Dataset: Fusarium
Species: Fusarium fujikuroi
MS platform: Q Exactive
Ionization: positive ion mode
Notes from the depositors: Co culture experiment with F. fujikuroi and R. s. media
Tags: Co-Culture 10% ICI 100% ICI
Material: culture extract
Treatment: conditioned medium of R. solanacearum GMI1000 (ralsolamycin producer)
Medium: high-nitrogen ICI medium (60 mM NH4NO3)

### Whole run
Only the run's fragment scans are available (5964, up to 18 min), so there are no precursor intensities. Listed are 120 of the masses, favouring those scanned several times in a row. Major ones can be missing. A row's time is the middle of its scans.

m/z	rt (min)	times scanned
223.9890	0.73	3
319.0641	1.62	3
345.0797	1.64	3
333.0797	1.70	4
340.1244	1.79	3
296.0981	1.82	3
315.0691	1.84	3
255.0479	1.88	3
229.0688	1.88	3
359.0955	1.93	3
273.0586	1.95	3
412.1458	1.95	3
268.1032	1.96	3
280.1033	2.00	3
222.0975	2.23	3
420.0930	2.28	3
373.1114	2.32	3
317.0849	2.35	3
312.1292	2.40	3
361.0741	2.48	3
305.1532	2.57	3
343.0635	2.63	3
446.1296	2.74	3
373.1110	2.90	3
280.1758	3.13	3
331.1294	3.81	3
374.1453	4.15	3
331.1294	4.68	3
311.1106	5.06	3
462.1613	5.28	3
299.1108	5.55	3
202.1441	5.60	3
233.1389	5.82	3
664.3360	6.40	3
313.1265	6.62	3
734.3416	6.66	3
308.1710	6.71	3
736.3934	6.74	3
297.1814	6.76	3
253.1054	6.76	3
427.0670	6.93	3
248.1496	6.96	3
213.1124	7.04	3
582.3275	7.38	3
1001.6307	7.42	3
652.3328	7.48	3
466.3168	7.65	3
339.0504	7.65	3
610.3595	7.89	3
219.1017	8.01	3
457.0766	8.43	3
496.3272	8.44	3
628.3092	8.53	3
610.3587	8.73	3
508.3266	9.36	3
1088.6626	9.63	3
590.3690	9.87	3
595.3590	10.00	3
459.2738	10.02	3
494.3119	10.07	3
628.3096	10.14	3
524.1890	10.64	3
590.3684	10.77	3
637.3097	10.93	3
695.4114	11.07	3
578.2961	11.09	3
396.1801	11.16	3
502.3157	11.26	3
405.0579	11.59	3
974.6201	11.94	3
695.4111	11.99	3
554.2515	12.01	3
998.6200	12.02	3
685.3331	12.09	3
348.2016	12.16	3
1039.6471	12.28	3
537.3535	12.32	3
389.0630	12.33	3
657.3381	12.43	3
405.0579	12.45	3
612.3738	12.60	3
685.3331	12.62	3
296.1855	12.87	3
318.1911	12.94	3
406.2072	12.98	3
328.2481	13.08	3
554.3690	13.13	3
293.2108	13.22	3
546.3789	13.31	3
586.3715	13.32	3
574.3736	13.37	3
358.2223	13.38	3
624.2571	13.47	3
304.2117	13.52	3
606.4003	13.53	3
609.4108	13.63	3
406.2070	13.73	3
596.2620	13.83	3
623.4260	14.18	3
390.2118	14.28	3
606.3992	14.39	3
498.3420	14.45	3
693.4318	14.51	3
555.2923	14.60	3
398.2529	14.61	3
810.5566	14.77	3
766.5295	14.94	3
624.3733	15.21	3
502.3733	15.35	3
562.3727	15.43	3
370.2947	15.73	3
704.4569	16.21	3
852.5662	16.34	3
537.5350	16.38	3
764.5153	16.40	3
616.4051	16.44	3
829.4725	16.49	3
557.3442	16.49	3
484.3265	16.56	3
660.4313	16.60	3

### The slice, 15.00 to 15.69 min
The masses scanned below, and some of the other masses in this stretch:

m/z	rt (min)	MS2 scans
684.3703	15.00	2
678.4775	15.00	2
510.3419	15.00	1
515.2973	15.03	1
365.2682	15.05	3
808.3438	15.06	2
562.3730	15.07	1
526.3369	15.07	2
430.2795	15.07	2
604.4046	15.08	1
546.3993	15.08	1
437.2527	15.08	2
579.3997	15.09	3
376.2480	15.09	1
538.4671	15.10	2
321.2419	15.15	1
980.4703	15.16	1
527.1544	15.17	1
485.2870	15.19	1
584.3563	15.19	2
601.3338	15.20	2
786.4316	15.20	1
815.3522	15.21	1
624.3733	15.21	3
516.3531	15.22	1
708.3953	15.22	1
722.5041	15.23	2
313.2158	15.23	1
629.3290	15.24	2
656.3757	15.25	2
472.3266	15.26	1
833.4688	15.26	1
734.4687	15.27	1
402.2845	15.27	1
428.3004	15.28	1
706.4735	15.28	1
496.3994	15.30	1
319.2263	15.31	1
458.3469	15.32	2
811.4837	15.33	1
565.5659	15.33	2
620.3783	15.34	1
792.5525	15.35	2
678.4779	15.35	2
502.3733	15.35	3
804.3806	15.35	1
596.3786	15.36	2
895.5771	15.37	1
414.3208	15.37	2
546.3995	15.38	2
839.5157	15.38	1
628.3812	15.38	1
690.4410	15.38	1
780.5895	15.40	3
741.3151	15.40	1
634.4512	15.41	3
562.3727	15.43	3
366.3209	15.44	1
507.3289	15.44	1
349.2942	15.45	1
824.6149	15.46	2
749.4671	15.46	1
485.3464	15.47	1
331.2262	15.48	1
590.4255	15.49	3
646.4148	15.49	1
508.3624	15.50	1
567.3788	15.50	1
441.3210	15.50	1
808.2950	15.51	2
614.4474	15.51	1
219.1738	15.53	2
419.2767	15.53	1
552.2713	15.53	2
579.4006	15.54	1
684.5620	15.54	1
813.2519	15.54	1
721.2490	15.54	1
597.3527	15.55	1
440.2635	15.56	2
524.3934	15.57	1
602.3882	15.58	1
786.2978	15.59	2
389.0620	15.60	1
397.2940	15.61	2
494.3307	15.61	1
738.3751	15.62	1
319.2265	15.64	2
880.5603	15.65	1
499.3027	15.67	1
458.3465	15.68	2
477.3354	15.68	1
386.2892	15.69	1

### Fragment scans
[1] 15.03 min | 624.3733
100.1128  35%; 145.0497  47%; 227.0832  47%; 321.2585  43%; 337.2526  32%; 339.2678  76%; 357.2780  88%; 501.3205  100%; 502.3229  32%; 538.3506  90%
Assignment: By mass alone: 100.1128 C6H14N+. No formula scored well. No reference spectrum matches.

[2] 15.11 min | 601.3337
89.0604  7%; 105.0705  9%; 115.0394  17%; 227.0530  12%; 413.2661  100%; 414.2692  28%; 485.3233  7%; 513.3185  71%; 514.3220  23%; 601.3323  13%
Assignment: By mass alone: 115.0394 C5H7O3+, 105.0705 C8H9+, 89.0604 C4H9O2+. No formula scored well. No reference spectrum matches.

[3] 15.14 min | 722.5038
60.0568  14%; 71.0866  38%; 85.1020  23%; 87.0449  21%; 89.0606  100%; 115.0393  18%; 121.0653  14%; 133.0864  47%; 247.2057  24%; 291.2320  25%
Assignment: Tentatively CCCCCCCCCc1ccc(OCCOCCOCCOCCOCCOCCOCCOCCOCCOCCOCCO)cc1 or a related isomer (C37H68O12, [M+NH4]+). (p = 0.52). Likely class: Phenol ethers.
Chance of each structure for C37H68O12 [M+NH4]+:
  CCCCCCCCCc1ccc(OCCOCCOCCOCCOCCOCCOCCOCCOCCOCCOCCO)cc1 0.37
  CCCCCCC(C)(C)c1ccc(OCCOCCOCCOCCOCCOCCOCCOCCOCCOCCOCCO)cc1 0.11
  CCC(C)CCC(CC)c1ccc(OCCOCCOCCOCCOCCOCCOCCOCCOCCOCCOCCO)cc1 0.06
  something else 0.46
Fragment ions:
  m/z 71.0866 C5H11+
  m/z 85.1020 C6H13+
  m/z 87.0449 C4H7O2+
  m/z 89.0606 C4H9O2+
  m/z 115.0393 C5H7O3+
  m/z 121.0653 C8H9O+
  m/z 133.0864 C6H13O3+
  m/z 247.2057 C17H27O+
  m/z 291.2320 C19H31O2+

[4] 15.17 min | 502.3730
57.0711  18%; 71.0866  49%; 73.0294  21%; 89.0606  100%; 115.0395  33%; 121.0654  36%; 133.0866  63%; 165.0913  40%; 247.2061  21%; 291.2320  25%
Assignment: Tentatively CCCCCCCCCc1ccc(OCCOCCOCCOCCOCCOCCO)cc1 or a related isomer (C27H48O7, [M+NH4]+). (p = 0.52). Likely class: Phenol ethers. This scan alone may not settle the call.
Chance of each structure for C27H48O7 [M+NH4]+:
  CCCCCCCCCc1ccc(OCCOCCOCCOCCOCCOCCO)cc1 0.37
  CCCCCCC(C)(C)c1ccc(OCCOCCOCCOCCOCCOCCO)cc1 0.14
  CCCCCCCCCc1ccccc1OCCOCCOCCOCCOCCOCCO 0.04
  something else 0.45
Fragment ions:
  m/z 57.0711 C4H9+
  m/z 71.0866 C5H11+
  m/z 73.0294 C3H5O2+
  m/z 115.0395 C5H7O3+
  m/z 121.0654 C8H9O+
  m/z 165.0913 C10H13O2+
  m/z 247.2061 C17H27O+

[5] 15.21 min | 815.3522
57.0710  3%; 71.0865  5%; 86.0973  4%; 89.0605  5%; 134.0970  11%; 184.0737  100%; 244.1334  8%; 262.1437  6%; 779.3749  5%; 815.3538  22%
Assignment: By mass alone: 134.0970 C9H12N+, 89.0605 C4H9O2+. No formula scored well. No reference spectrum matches.

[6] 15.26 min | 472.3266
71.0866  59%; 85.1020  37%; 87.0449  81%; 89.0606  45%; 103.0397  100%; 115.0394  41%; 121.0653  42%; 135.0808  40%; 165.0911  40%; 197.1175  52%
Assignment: Tentatively CCCCCCCCCc1ccc(OCCOCCOCCOCCOCC(=O)O)cc1 or a related isomer (C25H42O7, [M+NH4]+). (p = 0.51).
Chance of each structure for C25H42O7 [M+NH4]+:
  CCCCCCCCCc1ccc(OCCOCCOCCOCCOCC(=O)O)cc1 0.21
  CCC(C)CCC(CC)c1ccc(OCCOCCOCCOCCOCC(=O)O)cc1 0.09
  CCCCCCC(C)(C)c1ccc(OCCOCCOCCOCCOCC(=O)O)cc1 (in silico) 0.05
  something else 0.65
Fragment ions:
  m/z 71.0866 C5H11+
  m/z 85.1020 C6H13+
  m/z 87.0449 C4H7O2+
  m/z 103.0397 C4H7O3+
  m/z 115.0394 C5H7O3+
  m/z 121.0653 C8H9O+
  m/z 135.0808 C9H11O+
  m/z 165.0911 C10H13O2+
  m/z 197.1175 C11H17O3+

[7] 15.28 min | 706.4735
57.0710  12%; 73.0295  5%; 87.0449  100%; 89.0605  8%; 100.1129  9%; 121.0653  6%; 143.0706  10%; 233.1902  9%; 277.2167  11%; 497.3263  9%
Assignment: Likely formula C36H64O12 ([M+NH4]+, ion C36H68NO12+). (p = 0.97).
Chance of each structure for C36H64O12 [M+NH4]+:
  CCCCCCCCc1ccc(OCCOCCOCCOCCOCCOCCOCCOCCOCCOCCOC(C)=O)cc1 0.45
  CCCCCCCCc1ccc(OCCOCCOCCOCCOCCOCCOCCOCCOCCOCCC(=O)OC)cc1 0.07
  something else 0.48
Fragment ions:
  m/z 57.0710 C4H9+
  m/z 73.0295 C3H5O2+
  m/z 87.0449 C4H7O2+
  m/z 89.0605 C4H9O2+
  m/z 121.0653 C8H9O+
  m/z 233.1902 C16H25O+
  m/z 277.2167 C18H29O2+

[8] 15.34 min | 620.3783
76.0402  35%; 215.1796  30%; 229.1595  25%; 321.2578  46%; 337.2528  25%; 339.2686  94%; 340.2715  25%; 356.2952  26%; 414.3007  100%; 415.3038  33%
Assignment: Best ion formula, uncertain: C34H54NO9+. (p = 0.58).
Fragment ions:
  m/z 76.0402 C2H6NO2+
  m/z 215.1796 C16H23+
  m/z 229.1595 C16H21O+
  m/z 321.2578 C24H33+
  m/z 337.2528 C24H33O+
  m/z 339.2686 C24H35O+
  m/z 356.2952 C24H38NO+
  m/z 414.3007 C26H40NO3+

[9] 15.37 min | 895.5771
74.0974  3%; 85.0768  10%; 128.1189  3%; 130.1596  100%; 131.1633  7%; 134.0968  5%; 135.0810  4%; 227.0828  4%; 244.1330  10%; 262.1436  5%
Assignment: By mass alone: 134.0968 C9H12N+, 130.1596 C8H20N+, 85.0768 C4H9N2+. No formula scored well. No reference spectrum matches.

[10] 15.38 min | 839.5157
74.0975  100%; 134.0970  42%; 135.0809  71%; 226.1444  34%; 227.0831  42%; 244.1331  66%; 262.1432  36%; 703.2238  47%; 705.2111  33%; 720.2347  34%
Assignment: By mass alone: 135.0809 C9H11O+, 134.0970 C9H12N+. No formula scored well. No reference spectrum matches.

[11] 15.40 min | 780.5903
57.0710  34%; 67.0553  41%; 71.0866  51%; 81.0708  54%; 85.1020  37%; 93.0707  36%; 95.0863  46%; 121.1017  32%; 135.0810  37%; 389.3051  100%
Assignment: Composition C45H83NO7P+; not identified further. (p = 0.96). Likely class: Glycerophospholipids.
Fragment ions:
  m/z 57.0710 C4H9+
  m/z 67.0553 C5H7+
  m/z 71.0866 C5H11+
  m/z 81.0708 C6H9+
  m/z 85.1020 C6H13+
  m/z 93.0707 C7H9+
  m/z 95.0863 C7H11+
  m/z 121.1017 C9H13+
  m/z 135.0810 C9H11O+
  m/z 389.3051 C25H41O3+

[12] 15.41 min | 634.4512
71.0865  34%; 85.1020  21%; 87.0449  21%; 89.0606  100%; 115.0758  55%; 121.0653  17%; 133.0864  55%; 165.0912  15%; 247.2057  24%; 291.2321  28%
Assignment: Composition C33H64NO10+; not identified further. (p = 1.00).
Fragment ions:
  m/z 71.0865 C5H11+
  m/z 85.1020 C6H13+
  m/z 87.0449 C4H7O2+
  m/z 89.0606 C4H9O2+
  m/z 115.0758 C6H11O2+
  m/z 121.0653 C8H9O+
  m/z 133.0864 C6H13O3+
  m/z 165.0912 C10H13O2+
  m/z 247.2057 C17H27O+
  m/z 291.2321 C19H31O2+

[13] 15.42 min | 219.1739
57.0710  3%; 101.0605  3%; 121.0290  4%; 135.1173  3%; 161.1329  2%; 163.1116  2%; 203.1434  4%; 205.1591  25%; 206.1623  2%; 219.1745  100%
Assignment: Composition C15H23O+; not identified further. (p = 1.00).
Chance of each structure for C15H24O2 [M+H-H2O]+:
  2,6-di-tert-butyl-4-methoxyphenol, COc1cc(C(C)(C)C)c(O)c(C(C)(C)C)c1 0.12
  3,5-Di-tert-butyl-4-hydroxybenzyl alcohol, CC(C)(C)c1cc(CO)cc(C(C)(C)C)c1O 0.10
  something else 0.78
Fragment ions:
  m/z 57.0710 C4H9+
  m/z 135.1173 C10H15+ (loss of C5H8O)
  m/z 161.1329 C12H17+ (loss of C3H6O)
  m/z 163.1116 C11H15O+ (loss of C4H8)
  m/z 203.1434 C14H19O+ (loss of CH4)
  m/z 205.1591 C14H21O+ (loss of CH2)
  m/z 219.1745 C15H23O+ precursor

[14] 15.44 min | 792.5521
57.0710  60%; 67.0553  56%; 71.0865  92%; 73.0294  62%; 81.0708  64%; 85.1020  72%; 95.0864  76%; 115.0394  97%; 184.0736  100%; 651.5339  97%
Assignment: Composition C45H79NO8P+; not identified further. (p = 0.99). Likely class: Glycerophospholipids.
Fragment ions:
  m/z 57.0710 C4H9+
  m/z 67.0553 C5H7+
  m/z 71.0865 C5H11+
  m/z 73.0294 C3H5O2+
  m/z 81.0708 C6H9+
  m/z 85.1020 C6H13+
  m/z 95.0864 C7H11+
  m/z 115.0394 C5H7O3+
  m/z 184.0736 C5H15NO4P+

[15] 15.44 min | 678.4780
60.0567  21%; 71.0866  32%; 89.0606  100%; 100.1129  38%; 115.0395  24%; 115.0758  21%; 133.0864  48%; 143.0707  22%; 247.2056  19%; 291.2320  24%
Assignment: Composition C35H68NO11+; not identified further. (p = 0.91). Likely class: Phenol ethers.
Fragment ions:
  m/z 71.0866 C5H11+
  m/z 89.0606 C4H9O2+
  m/z 115.0395 C5H7O3+
  m/z 115.0758 C6H11O2+
  m/z 133.0864 C6H13O3+
  m/z 247.2056 C17H27O+
  m/z 291.2320 C19H31O2+

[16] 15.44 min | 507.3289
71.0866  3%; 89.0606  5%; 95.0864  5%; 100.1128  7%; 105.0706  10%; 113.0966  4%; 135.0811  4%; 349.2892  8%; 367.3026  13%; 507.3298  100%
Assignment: Best ion formula, uncertain: C27H48NaO7+. Another ion of the same compound would help confirm this. (p = 0.61).
Fragment ions:
  m/z 71.0866 C5H11+
  m/z 95.0864 C7H11+
  m/z 105.0706 C8H9+
  m/z 113.0966 C7H13O+
  m/z 135.0811 C9H11O+
  m/z 507.3298 C27H48NaO7+ precursor

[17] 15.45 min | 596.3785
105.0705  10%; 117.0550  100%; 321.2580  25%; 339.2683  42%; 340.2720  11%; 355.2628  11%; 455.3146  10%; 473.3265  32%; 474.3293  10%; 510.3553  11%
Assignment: By mass alone: 117.0550 C5H9O3+, 105.0705 C8H9+. No formula scored well. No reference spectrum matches.

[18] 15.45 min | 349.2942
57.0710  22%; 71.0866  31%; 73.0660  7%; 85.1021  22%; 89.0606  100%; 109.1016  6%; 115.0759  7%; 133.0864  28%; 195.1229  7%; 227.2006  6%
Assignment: Tentatively 2-[2-[2-(2-undecoxyethoxy)ethoxy]ethoxy]ethanol, CCCCCCCCCCCOCCOCCOCCOCCO or a related isomer (C19H40O5, [M+H]+). (p = 0.70).
Fragment ions:
  m/z 57.0710 C4H9+
  m/z 71.0866 C5H11+
  m/z 73.0660 C4H9O+
  m/z 85.1021 C6H13+
  m/z 109.1016 C8H13+
  m/z 115.0759 C6H11O2+
  m/z 195.1229 C8H19O5+

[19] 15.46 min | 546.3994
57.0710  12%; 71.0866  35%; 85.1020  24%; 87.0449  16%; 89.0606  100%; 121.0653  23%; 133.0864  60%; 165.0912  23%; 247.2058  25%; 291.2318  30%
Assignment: Tentatively CCCCCCCCCc1ccc(OCCOCCOCCOCCOCCOCCOCCO)cc1 or a related isomer (C29H52O8, [M+NH4]+). (p = 0.52). Likely class: Benzene and substituted derivatives.
Chance of each structure for C29H52O8 [M+NH4]+:
  CCCCCCCCCc1ccc(OCCOCCOCCOCCOCCOCCOCCO)cc1 0.22
  CCCCCCC(C)(C)c1ccc(OCCOCCOCCOCCOCCOCCOCCO)cc1 0.18
  something else 0.60
Fragment ions:
  m/z 57.0710 C4H9+
  m/z 71.0866 C5H11+
  m/z 85.1020 C6H13+
  m/z 87.0449 C4H7O2+
  m/z 121.0653 C8H9O+
  m/z 165.0912 C10H13O2+
  m/z 247.2058 C17H27O+
  m/z 291.2318 C19H31O2+

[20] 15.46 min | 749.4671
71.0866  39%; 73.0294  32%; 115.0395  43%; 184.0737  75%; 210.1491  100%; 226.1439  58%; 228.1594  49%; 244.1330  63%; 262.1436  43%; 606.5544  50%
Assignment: By mass alone: 115.0395 C5H7O3+. No formula scored well. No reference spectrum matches.

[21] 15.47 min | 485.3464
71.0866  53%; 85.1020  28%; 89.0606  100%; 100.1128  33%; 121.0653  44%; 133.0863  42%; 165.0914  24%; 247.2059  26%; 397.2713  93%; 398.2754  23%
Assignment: Tentatively CCCCCCCCCc1ccc(OCCOCCOCCOCCOCCOCCO)cc1 or a related isomer (C27H48O7, [M+H]+). (p = 0.52).
Chance of each structure for C27H48O7 [M+H]+:
  CCCCCCCCCc1ccc(OCCOCCOCCOCCOCCOCCO)cc1 0.37
  CCCCCCCCCc1ccccc1OCCOCCOCCOCCOCCOCCO 0.05
  CCCCCCC(C)(C)c1ccc(OCCOCCOCCOCCOCCOCCO)cc1 0.04
  something else 0.54
Fragment ions:
  m/z 71.0866 C5H11+
  m/z 85.1020 C6H13+
  m/z 121.0653 C8H9O+
  m/z 165.0914 C10H13O2+
  m/z 247.2059 C17H27O+

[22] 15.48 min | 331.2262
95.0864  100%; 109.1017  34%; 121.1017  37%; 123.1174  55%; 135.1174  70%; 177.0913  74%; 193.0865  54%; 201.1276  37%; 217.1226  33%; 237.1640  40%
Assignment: Composition C21H31O3+; not identified further. (p = 1.00).
Fragment ions:
  m/z 95.0864 C7H11+
  m/z 109.1017 C8H13+
  m/z 121.1017 C9H13+
  m/z 123.1174 C9H15+
  m/z 135.1174 C10H15+
  m/z 177.0913 C11H13O2+
  m/z 193.0865 C11H13O3+
  m/z 201.1276 C14H17O+
  m/z 217.1226 C14H17O2+
  m/z 237.1640 C18H21+

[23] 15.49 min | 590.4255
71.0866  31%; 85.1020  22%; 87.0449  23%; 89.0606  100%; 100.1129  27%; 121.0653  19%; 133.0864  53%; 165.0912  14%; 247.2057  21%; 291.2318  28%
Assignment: Composition C31H60NO9+; not identified further. (p = 1.00).
Fragment ions:
  m/z 71.0866 C5H11+
  m/z 85.1020 C6H13+
  m/z 87.0449 C4H7O2+
  m/z 121.0653 C8H9O+
  m/z 165.0912 C10H13O2+
  m/z 247.2057 C17H27O+
  m/z 291.2318 C19H31O2+

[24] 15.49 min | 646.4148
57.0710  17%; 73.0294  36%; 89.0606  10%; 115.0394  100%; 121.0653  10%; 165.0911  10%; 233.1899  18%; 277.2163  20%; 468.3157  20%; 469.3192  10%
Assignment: By mass alone: 121.0653 C8H9O+, 115.0394 C5H7O3+, 89.0606 C4H9O2+. No formula scored well. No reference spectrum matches.

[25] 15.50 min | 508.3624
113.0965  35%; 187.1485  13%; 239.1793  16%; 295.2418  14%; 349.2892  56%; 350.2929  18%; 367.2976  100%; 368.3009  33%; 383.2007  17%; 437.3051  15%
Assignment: Best ion formula, uncertain: C29H50NO6+.

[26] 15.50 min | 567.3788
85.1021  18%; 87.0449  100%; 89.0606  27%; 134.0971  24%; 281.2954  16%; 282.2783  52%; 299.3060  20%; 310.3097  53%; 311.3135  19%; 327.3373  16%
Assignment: Best ion formula, uncertain: C34H51N2O5+. (p = 0.60).
Fragment ions:
  m/z 85.1021 C6H13+
  m/z 87.0449 C4H7O2+
  m/z 134.0971 C9H12N+
  m/z 281.2954 C18H37N2+
  m/z 299.3060 C18H39N2O+
  m/z 327.3373 C20H43N2O+

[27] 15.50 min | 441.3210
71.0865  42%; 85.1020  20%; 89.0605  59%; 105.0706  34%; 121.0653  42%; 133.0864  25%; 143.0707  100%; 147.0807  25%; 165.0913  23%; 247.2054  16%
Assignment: Tentatively CCCCCCCCCc1ccc(OCCOCCOCCOCCOCCO)cc1 or a related isomer (C25H44O6, [M+H]+). (p = 0.52). Likely class: Phenol ethers.
Chance of each structure for C25H44O6 [M+H]+:
  CCCCCCCCCc1ccc(OCCOCCOCCOCCOCCO)cc1 0.41
  something else 0.59
Fragment ions:
  m/z 71.0865 C5H11+
  m/z 85.1020 C6H13+
  m/z 105.0706 C8H9+
  m/z 121.0653 C8H9O+
  m/z 147.0807 C10H11O+
  m/z 165.0913 C10H13O2+

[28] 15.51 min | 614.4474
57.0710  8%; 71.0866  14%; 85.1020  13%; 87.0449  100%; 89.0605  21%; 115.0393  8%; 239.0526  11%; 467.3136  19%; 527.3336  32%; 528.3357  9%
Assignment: Likely formula C30H60O11 ([M+NH4]+, ion C30H64NO11+). (p = 0.96).
Chance of each structure for C30H60O11 [M+NH4]+:
  CCCCCCCCCCOCCOCCOCCOCCOCCOCCOCCOCCOCCOC(C)=O 0.52
  CCCCCCCCCCOCCOCCOCCOCCOCCOCCOCCOCCOCCC(=O)OC 0.04
  something else 0.44
Fragment ions:
  m/z 57.0710 C4H9+
  m/z 71.0866 C5H11+
  m/z 85.1020 C6H13+
  m/z 87.0449 C4H7O2+
  m/z 89.0605 C4H9O2+
  m/z 115.0393 C5H7O3+

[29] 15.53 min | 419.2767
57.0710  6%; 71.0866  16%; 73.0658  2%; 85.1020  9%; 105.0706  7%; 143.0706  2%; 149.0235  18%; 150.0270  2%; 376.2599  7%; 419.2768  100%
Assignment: Likely formula C23H40O5 ([M+Na]+, ion C23H40NaO5+). Another ion of the same compound would help confirm this. (p = 0.91).
Fragment ions:
  m/z 57.0710 C4H9+
  m/z 71.0866 C5H11+
  m/z 73.0658 C4H9O+
  m/z 85.1020 C6H13+
  m/z 105.0706 C8H9+
  m/z 149.0235 C8H5O3+
  m/z 419.2768 C23H40NaO5+ precursor

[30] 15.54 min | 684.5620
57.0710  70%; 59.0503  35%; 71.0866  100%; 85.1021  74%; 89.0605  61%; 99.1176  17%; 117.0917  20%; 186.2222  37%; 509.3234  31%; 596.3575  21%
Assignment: Composition C36H78NO10+; not identified further. (p = 1.00). Likely class: Organooxygen compounds.
Fragment ions:
  m/z 57.0710 C4H9+
  m/z 59.0503 C3H7O+
  m/z 71.0866 C5H11+
  m/z 85.1021 C6H13+
  m/z 99.1176 C7H15+
  m/z 117.0917 C6H13O2+
  m/z 186.2222 C12H28N+

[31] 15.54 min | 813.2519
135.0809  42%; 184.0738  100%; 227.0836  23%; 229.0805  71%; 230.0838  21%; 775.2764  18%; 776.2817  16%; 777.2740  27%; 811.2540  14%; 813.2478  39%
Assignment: By mass alone: 135.0809 C9H11O+. No formula scored well. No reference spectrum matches.

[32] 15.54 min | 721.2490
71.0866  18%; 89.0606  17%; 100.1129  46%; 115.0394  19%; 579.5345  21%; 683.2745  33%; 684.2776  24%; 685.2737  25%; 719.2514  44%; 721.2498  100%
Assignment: Precursor loses HCl to 685.2737. By mass alone: 115.0394 C5H7O3+, 100.1129 C6H14N+, 89.0606 C4H9O2+. No formula scored well. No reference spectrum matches.

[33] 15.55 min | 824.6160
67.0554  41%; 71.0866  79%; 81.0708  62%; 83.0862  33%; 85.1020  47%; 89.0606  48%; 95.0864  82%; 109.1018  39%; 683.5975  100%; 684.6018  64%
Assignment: Composition C47H87NO8P+; not identified further. (p = 0.99).
Fragment ions:
  m/z 67.0554 C5H7+
  m/z 71.0866 C5H11+
  m/z 81.0708 C6H9+
  m/z 83.0862 C6H11+
  m/z 85.1020 C6H13+
  m/z 95.0864 C7H11+
  m/z 109.1018 C8H13+
  m/z 683.5975 C45H79O4+

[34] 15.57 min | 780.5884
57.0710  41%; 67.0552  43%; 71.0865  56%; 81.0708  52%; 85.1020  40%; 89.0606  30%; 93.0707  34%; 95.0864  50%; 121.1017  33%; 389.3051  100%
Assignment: Composition C45H83NO7P+; not identified further. (p = 0.96). Likely class: Glycerophospholipids.
Fragment ions:
  m/z 57.0710 C4H9+
  m/z 67.0552 C5H7+
  m/z 71.0865 C5H11+
  m/z 81.0708 C6H9+
  m/z 85.1020 C6H13+
  m/z 93.0707 C7H9+
  m/z 95.0864 C7H11+
  m/z 121.1017 C9H13+
  m/z 389.3051 C25H41O3+

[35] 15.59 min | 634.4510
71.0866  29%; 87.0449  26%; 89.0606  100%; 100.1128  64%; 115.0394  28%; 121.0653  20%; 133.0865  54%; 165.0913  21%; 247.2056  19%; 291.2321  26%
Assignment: Composition C33H64NO10+; not identified further. (p = 1.00).
Fragment ions:
  m/z 71.0866 C5H11+
  m/z 87.0449 C4H7O2+
  m/z 89.0606 C4H9O2+
  m/z 115.0394 C5H7O3+
  m/z 121.0653 C8H9O+
  m/z 133.0865 C6H13O3+
  m/z 165.0913 C10H13O2+
  m/z 247.2056 C17H27O+
  m/z 291.2321 C19H31O2+

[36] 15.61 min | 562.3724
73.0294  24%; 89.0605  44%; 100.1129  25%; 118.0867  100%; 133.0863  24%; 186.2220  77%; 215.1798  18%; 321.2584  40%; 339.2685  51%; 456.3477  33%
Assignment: Best ion formula, uncertain: C32H52NO7+. Another ion of the same compound would help confirm this. (p = 0.80).
Fragment ions:
  m/z 73.0294 C3H5O2+
  m/z 100.1129 C6H14N+
  m/z 118.0867 C5H12NO2+
  m/z 186.2220 C12H28N+
  m/z 215.1798 C16H23+
  m/z 321.2584 C24H33+
  m/z 339.2685 C24H35O+
  m/z 456.3477 C29H46NO3+

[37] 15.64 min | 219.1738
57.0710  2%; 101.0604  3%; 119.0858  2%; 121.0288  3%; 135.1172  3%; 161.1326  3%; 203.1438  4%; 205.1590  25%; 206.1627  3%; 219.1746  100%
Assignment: Composition C15H23O+; not identified further. (p = 1.00).
Chance of each structure for C15H24O2 [M+H-H2O]+:
  2,6-di-tert-butyl-4-methoxyphenol, COc1cc(C(C)(C)C)c(O)c(C(C)(C)C)c1 0.12
  3,5-Di-tert-butyl-4-hydroxybenzyl alcohol, CC(C)(C)c1cc(CO)cc(C(C)(C)C)c1O 0.10
  something else 0.78
Fragment ions:
  m/z 57.0710 C4H9+
  m/z 119.0858 C9H11+
  m/z 135.1172 C10H15+ (loss of C5H8O)
  m/z 161.1326 C12H17+ (loss of C3H6O)
  m/z 203.1438 C14H19O+ (loss of CH4)
  m/z 205.1590 C14H21O+ (loss of CH2)
  m/z 219.1746 C15H23O+ precursor

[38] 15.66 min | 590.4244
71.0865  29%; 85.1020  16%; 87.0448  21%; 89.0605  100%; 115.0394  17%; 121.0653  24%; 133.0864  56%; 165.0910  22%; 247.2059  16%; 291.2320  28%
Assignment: Tentatively CCCCCCCCCc1ccc(OCCOCCOCCOCCOCCOCCOCCOCCO)cc1 or a related isomer (C31H56O9, [M+NH4]+). (p = 0.52).
Chance of each structure for C31H56O9 [M+NH4]+:
  CCCCCCCCCc1ccc(OCCOCCOCCOCCOCCOCCOCCOCCO)cc1 0.42
  CCCCCCC(C)(C)c1ccc(OCCOCCOCCOCCOCCOCCOCCOCCO)cc1 0.07
  CCC(C)CCC(CC)c1ccc(OCCOCCOCCOCCOCCOCCOCCOCCO)cc1 0.03
  something else 0.48
Fragment ions:
  m/z 71.0865 C5H11+
  m/z 85.1020 C6H13+
  m/z 87.0448 C4H7O2+
  m/z 115.0394 C5H7O3+
  m/z 121.0653 C8H9O+
  m/z 165.0910 C10H13O2+
  m/z 247.2059 C17H27O+
  m/z 291.2320 C19H31O2+

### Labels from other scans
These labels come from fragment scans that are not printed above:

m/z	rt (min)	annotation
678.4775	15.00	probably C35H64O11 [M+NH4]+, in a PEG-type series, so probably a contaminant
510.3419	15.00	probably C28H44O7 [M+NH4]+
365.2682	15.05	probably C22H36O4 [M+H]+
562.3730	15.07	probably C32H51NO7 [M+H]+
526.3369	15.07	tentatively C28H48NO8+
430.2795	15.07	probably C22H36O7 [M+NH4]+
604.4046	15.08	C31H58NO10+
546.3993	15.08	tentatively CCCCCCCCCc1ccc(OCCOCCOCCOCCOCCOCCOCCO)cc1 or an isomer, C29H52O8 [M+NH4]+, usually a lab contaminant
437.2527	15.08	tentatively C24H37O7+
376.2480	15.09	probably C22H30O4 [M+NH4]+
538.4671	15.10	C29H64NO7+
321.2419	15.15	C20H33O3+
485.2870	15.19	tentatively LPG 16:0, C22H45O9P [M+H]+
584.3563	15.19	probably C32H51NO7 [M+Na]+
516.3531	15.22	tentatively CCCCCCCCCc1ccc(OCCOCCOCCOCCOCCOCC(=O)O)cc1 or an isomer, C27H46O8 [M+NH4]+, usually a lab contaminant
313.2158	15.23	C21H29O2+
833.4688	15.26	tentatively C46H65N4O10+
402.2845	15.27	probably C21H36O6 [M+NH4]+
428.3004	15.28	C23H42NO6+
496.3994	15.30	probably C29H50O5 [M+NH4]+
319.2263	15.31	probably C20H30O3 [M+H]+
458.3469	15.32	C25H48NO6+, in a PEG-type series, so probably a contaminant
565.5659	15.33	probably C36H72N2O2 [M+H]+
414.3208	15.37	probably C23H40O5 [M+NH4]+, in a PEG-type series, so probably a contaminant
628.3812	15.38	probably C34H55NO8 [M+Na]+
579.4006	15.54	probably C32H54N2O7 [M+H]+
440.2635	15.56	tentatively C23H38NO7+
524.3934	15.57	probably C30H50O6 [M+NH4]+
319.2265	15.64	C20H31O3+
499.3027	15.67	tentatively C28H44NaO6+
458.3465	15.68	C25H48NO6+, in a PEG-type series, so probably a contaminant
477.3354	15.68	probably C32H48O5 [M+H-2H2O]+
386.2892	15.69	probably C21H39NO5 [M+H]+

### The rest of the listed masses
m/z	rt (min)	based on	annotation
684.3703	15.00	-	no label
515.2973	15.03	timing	probably [M+Na]+ of the molecule that gives 510.3419 (C28H44O7)
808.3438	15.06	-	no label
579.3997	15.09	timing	probably [M+NH4]+ of the molecule that gives 562.3730 (C32H51NO7)
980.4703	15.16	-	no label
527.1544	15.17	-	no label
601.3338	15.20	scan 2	no label
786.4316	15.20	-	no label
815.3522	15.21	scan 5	no label
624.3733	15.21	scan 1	no label
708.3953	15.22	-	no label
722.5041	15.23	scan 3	tentatively CCCCCCCCCc1ccc(OCCOCCOCCOCCOCCOCCOCCOCCOCCOCCOCCO)cc1 or an isomer, C37H68O12 [M+NH4]+, usually a lab contaminant
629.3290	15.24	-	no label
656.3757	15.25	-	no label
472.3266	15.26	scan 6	tentatively CCCCCCCCCc1ccc(OCCOCCOCCOCCOCC(=O)O)cc1 or an isomer, C25H42O7 [M+NH4]+, usually a lab contaminant
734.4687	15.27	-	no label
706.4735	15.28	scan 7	probably C36H64O12 [M+NH4]+
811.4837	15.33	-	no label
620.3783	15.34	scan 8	tentatively C34H54NO9+
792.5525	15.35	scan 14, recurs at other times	C45H79NO8P+ (perhaps background, or a peak's tail)
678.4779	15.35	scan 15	C35H68NO11+, in a PEG-type series, so probably a contaminant
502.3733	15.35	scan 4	tentatively CCCCCCCCCc1ccc(OCCOCCOCCOCCOCCOCCO)cc1 or an isomer, C27H48O7 [M+NH4]+, usually a lab contaminant
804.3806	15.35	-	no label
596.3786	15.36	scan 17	no label
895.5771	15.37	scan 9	no label
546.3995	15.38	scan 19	tentatively CCCCCCCCCc1ccc(OCCOCCOCCOCCOCCOCCOCCO)cc1 or an isomer, C29H52O8 [M+NH4]+, usually a lab contaminant
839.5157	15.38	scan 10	no label
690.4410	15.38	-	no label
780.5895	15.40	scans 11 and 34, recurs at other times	C45H83NO7P+ (perhaps background, or a peak's tail)
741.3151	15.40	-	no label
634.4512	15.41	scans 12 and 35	C33H64NO10+, in a PEG-type series, so probably a contaminant
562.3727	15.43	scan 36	tentatively C32H52NO7+
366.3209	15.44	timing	probably [M+NH4]+ of the molecule that gives 349.2942 (C19H40O5), usually a lab contaminant
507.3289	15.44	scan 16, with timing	probably [M+Na]+ of the molecule that gives 485.3464 (tentatively CCCCCCCCCc1ccc(OCCOCCOCCOCCOCCOCCO)cc1 or an isomer), usually a lab contaminant
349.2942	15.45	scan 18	tentatively 2-[2-[2-(2-undecoxyethoxy)ethoxy]ethoxy]ethanol or an isomer, C19H40O5 [M+H]+, usually a lab contaminant
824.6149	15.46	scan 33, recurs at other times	C47H87NO8P+ (perhaps background, or a peak's tail)
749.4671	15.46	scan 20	no label
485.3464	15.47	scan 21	tentatively CCCCCCCCCc1ccc(OCCOCCOCCOCCOCCOCCO)cc1 or an isomer, C27H48O7 [M+H]+, usually a lab contaminant
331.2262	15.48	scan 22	C21H31O3+
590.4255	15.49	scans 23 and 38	tentatively CCCCCCCCCc1ccc(OCCOCCOCCOCCOCCOCCOCCOCCO)cc1 or an isomer, C31H56O9 [M+NH4]+, usually a lab contaminant
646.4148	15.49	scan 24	no label
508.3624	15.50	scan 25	tentatively C29H50NO6+
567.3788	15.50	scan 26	tentatively C34H51N2O5+
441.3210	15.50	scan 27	tentatively CCCCCCCCCc1ccc(OCCOCCOCCOCCOCCO)cc1 or an isomer, C25H44O6 [M+H]+, usually a lab contaminant
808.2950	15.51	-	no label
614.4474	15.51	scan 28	probably C30H60O11 [M+NH4]+
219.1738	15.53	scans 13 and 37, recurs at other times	C15H23O+ (perhaps background, or a peak's tail)
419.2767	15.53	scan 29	probably C23H40O5 [M+Na]+
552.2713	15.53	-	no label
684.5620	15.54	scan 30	C36H78NO10+
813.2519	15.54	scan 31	no label
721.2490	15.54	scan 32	no label
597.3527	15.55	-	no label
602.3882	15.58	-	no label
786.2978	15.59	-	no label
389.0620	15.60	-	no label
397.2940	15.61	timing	probably [M+H]+ of the molecule that gives 419.2767 (C23H40O5)
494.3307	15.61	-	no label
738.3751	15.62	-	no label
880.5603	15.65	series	likely a PEG-type polymer or detergent, one of a series with steps of C2H4O

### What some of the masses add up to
- At 15.00 min, 2 masses probably come from one molecule, C28H44O7: 510.3419 [M+NH4]+ and 515.2973 [M+Na]+.
- At 15.07 min, 2 masses probably come from one molecule, C32H51NO7: 562.3730 [M+H]+ and 579.3997 [M+NH4]+.
- At 15.45 min, 2 masses probably come from one molecule, tentatively 2-[2-[2-(2-undecoxyethoxy)ethoxy]ethoxy]ethanol or an isomer (C19H40O5), usually a lab contaminant: 349.2942 [M+H]+ and 366.3209 [M+NH4]+.
- At 15.47 min, 2 masses probably come from one molecule, tentatively CCCCCCCCCc1ccc(OCCOCCOCCOCCOCCOCCO)cc1 or an isomer (C27H48O7), usually a lab contaminant: 485.3464 [M+H]+ and 507.3289 [M+Na]+.
- At 15.53 min, 2 masses probably come from one molecule, C23H40O5: 419.2767 [M+Na]+ and 397.2940 [M+H]+.